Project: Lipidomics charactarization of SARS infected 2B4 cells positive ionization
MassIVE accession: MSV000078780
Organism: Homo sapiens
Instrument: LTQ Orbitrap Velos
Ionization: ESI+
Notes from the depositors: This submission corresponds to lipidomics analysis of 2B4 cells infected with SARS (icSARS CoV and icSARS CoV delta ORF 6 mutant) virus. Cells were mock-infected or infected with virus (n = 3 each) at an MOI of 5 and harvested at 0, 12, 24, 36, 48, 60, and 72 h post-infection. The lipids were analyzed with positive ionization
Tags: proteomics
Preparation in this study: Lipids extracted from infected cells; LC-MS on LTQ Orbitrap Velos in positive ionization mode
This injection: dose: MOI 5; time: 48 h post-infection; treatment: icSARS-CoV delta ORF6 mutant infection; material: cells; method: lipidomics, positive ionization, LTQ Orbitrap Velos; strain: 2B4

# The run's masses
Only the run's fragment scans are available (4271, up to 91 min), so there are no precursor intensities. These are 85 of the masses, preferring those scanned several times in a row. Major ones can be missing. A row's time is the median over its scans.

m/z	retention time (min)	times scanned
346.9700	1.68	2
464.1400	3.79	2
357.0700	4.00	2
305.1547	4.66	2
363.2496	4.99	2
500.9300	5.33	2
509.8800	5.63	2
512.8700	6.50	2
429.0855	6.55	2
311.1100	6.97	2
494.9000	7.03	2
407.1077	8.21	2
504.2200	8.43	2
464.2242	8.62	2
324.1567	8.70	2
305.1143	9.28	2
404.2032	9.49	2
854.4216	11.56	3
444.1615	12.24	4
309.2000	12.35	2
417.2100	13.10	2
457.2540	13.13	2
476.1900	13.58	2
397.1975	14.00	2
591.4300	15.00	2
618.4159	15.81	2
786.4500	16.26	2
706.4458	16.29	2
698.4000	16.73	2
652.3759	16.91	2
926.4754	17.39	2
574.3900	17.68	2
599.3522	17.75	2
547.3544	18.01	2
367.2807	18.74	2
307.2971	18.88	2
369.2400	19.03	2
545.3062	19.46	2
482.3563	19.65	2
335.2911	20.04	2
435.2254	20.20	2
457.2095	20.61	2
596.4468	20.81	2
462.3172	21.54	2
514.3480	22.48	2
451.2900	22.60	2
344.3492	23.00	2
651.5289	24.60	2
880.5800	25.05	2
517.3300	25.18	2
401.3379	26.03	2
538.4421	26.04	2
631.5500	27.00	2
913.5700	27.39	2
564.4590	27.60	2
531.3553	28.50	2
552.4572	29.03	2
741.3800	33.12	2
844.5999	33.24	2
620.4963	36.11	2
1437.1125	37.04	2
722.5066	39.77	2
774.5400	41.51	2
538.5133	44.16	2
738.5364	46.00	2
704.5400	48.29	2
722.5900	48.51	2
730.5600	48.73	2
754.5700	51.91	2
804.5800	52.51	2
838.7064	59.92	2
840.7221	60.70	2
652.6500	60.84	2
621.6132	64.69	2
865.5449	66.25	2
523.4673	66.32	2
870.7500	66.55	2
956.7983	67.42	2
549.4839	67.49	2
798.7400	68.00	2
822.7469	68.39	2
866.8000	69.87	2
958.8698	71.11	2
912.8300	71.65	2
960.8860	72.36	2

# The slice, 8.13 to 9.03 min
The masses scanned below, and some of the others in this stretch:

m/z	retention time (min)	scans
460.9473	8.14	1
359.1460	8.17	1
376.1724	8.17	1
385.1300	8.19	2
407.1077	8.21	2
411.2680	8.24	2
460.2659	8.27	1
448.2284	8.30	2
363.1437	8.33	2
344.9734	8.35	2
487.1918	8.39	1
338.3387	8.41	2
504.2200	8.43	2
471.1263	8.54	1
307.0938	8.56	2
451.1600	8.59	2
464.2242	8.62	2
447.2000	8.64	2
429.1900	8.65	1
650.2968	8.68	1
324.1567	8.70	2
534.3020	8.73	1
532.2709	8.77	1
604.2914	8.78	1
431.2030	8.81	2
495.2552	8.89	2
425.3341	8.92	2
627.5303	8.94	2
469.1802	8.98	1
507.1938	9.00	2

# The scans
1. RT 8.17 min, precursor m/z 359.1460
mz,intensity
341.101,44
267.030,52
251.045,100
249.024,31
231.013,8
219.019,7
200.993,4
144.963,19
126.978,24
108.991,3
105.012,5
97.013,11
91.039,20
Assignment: Ion formula probably C20H23O6+. This scan alone may not settle the call. Much of the strong signal is not assigned to this ion.

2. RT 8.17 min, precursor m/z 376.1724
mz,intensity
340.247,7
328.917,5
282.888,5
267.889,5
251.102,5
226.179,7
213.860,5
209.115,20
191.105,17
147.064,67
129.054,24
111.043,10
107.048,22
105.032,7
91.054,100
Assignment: Ion formula probably C20H26NO6+.
Assigned peaks:
  91.054 C7H7+
  105.032 C7H5O+
  107.048 C7H7O+
  111.043 C6H7O2+
  129.054 C6H9O3+
  147.064 C6H11O4+
  191.105 C12H15O2+ loss of C8H11NO4
  209.115 C12H17O3+ loss of C8H9NO3

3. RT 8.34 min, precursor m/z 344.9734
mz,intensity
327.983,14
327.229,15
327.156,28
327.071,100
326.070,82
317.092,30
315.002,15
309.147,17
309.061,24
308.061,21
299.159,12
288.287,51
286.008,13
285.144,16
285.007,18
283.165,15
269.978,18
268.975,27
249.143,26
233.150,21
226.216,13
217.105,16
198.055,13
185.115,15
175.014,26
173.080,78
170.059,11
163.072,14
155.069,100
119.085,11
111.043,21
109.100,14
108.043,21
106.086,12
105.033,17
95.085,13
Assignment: Small ions: 119.085 C9H11+, 111.043 C6H7O2+, 109.100 C8H13+, 108.043 C6H6NO+, 106.086 C4H12NO2+, 95.085 C7H11+.

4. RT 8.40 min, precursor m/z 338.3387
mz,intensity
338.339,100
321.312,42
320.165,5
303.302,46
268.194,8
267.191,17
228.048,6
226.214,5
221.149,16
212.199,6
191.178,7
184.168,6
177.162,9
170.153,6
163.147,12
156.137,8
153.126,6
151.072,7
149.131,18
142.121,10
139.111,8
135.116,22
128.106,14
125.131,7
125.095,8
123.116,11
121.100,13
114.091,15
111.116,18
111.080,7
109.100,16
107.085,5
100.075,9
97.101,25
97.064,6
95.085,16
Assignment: Likely formula C22H43NO ([M+H]+, ion C22H44NO+).
Assigned peaks:
  95.085 C7H11+
  97.064 C6H9O+
  97.101 C7H13+
  100.075 C5H10NO+
  107.085 C8H11+
  109.100 C8H13+
  111.080 C7H11O+
  111.116 C8H15+
  114.091 C6H12NO+
  121.100 C9H13+
  123.116 C9H15+
  125.095 C8H13O+
  125.131 C9H17+
  128.106 C7H14NO+
  135.116 C10H15+
  139.111 C9H15O+ loss of C13H29N
  142.121 C8H16NO+ loss of C14H28
  149.131 C11H17+
  153.126 C10H17O+ loss of C12H27N
  156.137 C9H18NO+ loss of C13H26
  163.147 C12H19+
  170.153 C10H20NO+ loss of C12H24
  177.162 C13H21+
  184.168 C11H22NO+ loss of C11H22
  212.199 C13H26NO+ loss of C9H18
  226.214 C14H28NO+ loss of C8H16
  303.302 C22H39+ loss of H2O + NH3
  321.312 C22H41O+ loss of NH3
  338.339 C22H44NO+ precursor

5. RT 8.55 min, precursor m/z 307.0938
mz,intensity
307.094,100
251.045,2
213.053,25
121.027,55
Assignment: Likely formula C19H14O4 ([M+H]+, ion C19H15O4+).
Possible structures for C19H14O4 [M+H]+ (probability):
  O=C(c1ccc(O)cc1)c1ccc(O)cc1-c1ccc(O)cc1: 0.16
  [4-(4-hydroxyphenoxy)phenyl]-(4-hydroxyphenyl)methanone, O=C(c1ccc(O)cc1)c1ccc(Oc2ccc(O)cc2)cc1: 0.04
  not listed: 0.80
Assigned peaks:
  121.027 C7H5O2+ loss of C12H10O2
  213.053 C13H9O3+ loss of C6H6O
  307.094 C19H15O4+ precursor

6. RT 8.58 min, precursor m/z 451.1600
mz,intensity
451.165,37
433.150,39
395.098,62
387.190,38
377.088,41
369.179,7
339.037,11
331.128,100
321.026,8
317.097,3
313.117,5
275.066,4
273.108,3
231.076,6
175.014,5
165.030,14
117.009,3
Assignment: Losses from the precursor: H2O to 433.150, C4H8 to 395.098. Ranked ion formulas (unconfirmed): C19H33O8P2+ 0.69. The first would be C19H32O8P2 as [M+H]+. Assuming C19H33O8P2+: assigned ions: 433.150 C19H31O7P2+, 395.098 C15H25O8P2+, 377.088 C15H23O7P2+, 369.179 C19H30O5P+, 339.037 C11H17O8P2+, 321.026 C11H15O7P2+, 313.117 C15H22O5P+, 231.076 C10H16O4P+, 175.014 C6H8O4P+, 165.030 C5H10O4P+.

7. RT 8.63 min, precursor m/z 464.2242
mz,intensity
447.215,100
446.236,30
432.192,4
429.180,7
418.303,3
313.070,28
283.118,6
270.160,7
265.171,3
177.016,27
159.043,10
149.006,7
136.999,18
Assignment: Ion formula probably C24H34NO8+. This scan alone may not settle the call. Much of the strong signal is not assigned to this ion.

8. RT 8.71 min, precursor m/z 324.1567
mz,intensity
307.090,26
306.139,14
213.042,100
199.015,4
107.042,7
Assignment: Ion formula probably C20H22NO3+. This scan alone may not settle the call.

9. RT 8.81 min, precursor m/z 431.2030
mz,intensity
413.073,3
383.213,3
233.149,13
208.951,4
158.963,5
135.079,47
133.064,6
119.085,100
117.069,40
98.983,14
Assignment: The ion is C24H31O7+.
Assigned peaks:
  117.069 C9H9+
  119.085 C9H11+
  133.064 C9H9O+
  135.079 C9H11O+

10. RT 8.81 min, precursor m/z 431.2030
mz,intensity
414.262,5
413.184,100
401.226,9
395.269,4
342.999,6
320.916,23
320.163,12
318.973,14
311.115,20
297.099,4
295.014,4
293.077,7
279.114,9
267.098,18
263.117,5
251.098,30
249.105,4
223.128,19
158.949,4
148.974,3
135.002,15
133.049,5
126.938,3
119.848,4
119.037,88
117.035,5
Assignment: The ion is C24H31O7+. This scan alone may not settle the call. Much of the strong signal is not assigned to this ion.

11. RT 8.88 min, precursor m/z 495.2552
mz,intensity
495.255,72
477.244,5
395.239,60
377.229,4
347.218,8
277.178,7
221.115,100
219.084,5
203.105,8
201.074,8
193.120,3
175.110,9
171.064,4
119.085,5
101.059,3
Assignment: Level 4: C26H39O9+.
Assigned peaks:
  119.085 C9H11+
  171.064 C8H11O4+
  175.110 C12H15O+
  201.074 C9H13O5+
  203.105 C13H15O2+
  219.084 C9H15O6+
  221.115 C13H17O3+
  277.178 C17H25O3+
  347.218 C21H31O4+ loss of C5H8O5
  377.229 C22H33O5+ loss of C4H6O4
  395.239 C22H35O6+ loss of C4H4O3
  477.244 C26H37O8+ loss of H2O
  495.255 C26H39O9+ precursor

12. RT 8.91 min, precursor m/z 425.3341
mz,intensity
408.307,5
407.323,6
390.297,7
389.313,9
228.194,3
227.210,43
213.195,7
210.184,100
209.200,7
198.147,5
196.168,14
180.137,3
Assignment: The ion is C24H45N2O4+.
Assigned peaks:
  196.168 C12H22NO+
  198.147 C11H20NO2+
  209.200 C13H25N2+
  210.184 C13H24NO+
  213.195 C12H25N2O+
  227.210 C13H27N2O+ loss of C11H18O3
  389.313 C24H41N2O2+ loss of 2 H2O
  390.297 C24H40NO3+ loss of H2O + NH3
  407.323 C24H43N2O3+ loss of H2O
  408.307 C24H42NO4+ loss of NH3

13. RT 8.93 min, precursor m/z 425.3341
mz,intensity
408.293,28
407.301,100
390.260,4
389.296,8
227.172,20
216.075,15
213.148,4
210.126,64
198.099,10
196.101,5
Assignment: Ion formula probably C24H45N2O4+. This scan alone may not settle the call.
Assigned peaks:
  210.126 C15H16N+
  407.301 C24H41NO4+•

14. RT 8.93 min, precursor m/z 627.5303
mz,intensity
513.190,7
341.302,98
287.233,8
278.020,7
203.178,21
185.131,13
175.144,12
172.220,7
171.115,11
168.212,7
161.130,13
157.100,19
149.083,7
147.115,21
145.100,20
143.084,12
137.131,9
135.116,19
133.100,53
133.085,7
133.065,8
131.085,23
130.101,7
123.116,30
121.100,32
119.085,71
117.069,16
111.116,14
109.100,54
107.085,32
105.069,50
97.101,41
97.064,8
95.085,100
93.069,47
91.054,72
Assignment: Likely formula C41H72O5 ([M+H-H2O]+, ion C41H71O4+). Class: Glycerolipids.
Assigned peaks:
  91.054 C7H7+
  93.069 C7H9+
  95.085 C7H11+
  97.064 C6H9O+
  97.101 C7H13+
  105.069 C8H9+
  107.085 C8H11+
  109.100 C8H13+
  111.116 C8H15+
  117.069 C9H9+
  119.085 C9H11+
  121.100 C9H13+
  123.116 C9H15+
  131.085 C10H11+
  133.065 C9H9O+
  133.100 C10H13+
  135.116 C10H15+
  137.131 C10H17+
  143.084 C11H11+
  145.100 C11H13+
  147.115 C11H15+
  157.100 C12H13+
  171.115 C13H15+
  185.131 C14H17+
  203.178 C15H23+
  341.302 C21H41O3+

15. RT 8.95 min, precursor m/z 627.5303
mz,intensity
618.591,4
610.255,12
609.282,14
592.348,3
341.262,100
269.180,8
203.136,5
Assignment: The ion is C41H71O4+. This scan alone may not settle the call. Much of the strong signal is not assigned to this ion.

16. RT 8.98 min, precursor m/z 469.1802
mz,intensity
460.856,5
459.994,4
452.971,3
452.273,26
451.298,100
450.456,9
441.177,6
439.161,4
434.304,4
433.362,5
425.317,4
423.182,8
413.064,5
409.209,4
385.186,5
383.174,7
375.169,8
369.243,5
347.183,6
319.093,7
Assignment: Ion formula probably C24H30NaO8+. This scan alone may not settle the call. Much of the strong signal is not assigned to this ion.

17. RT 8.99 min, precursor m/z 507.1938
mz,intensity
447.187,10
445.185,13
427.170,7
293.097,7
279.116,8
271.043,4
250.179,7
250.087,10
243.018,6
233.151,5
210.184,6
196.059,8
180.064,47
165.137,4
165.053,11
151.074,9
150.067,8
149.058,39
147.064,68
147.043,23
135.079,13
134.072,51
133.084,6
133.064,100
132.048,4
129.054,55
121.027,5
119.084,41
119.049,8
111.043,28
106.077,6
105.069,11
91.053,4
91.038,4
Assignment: Small ions: 135.079 C9H11O+, 129.054 C6H9O3+, 119.084 C9H11+, 111.043 C6H7O2+, 105.069 C8H9+. Ranked ion formulas (unconfirmed): C25H35N2O5S2+ 0.18.

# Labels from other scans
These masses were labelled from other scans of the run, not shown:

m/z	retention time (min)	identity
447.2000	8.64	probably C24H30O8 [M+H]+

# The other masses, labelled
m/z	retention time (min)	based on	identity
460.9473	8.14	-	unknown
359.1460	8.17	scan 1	tentatively C20H23O6+ (the spectrum may be mixed)
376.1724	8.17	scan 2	tentatively C20H26NO6+
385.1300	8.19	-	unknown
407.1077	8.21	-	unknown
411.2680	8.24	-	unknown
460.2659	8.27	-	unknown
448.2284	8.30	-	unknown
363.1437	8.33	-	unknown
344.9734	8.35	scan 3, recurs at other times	unknown (perhaps background, or a peak's tail)
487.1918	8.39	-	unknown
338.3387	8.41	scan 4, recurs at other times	probably C22H43NO [M+H]+ (perhaps background, or a peak's tail)
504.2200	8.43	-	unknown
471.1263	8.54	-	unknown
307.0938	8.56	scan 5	probably C19H14O4 [M+H]+
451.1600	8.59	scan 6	unknown
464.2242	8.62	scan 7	tentatively C24H34NO8+ (the spectrum may be mixed)
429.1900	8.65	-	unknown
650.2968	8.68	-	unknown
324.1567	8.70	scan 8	tentatively C20H22NO3+
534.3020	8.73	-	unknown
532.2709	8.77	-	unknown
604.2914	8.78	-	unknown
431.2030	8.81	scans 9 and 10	C24H31O7+
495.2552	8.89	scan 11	C26H39O9+
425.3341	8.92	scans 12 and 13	C24H45N2O4+
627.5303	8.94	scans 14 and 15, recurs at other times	probably C41H72O5 [M+H-H2O]+ (perhaps background, or a peak's tail)
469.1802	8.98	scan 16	tentatively C24H30NaO8+ (the spectrum may be mixed)
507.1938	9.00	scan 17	unknown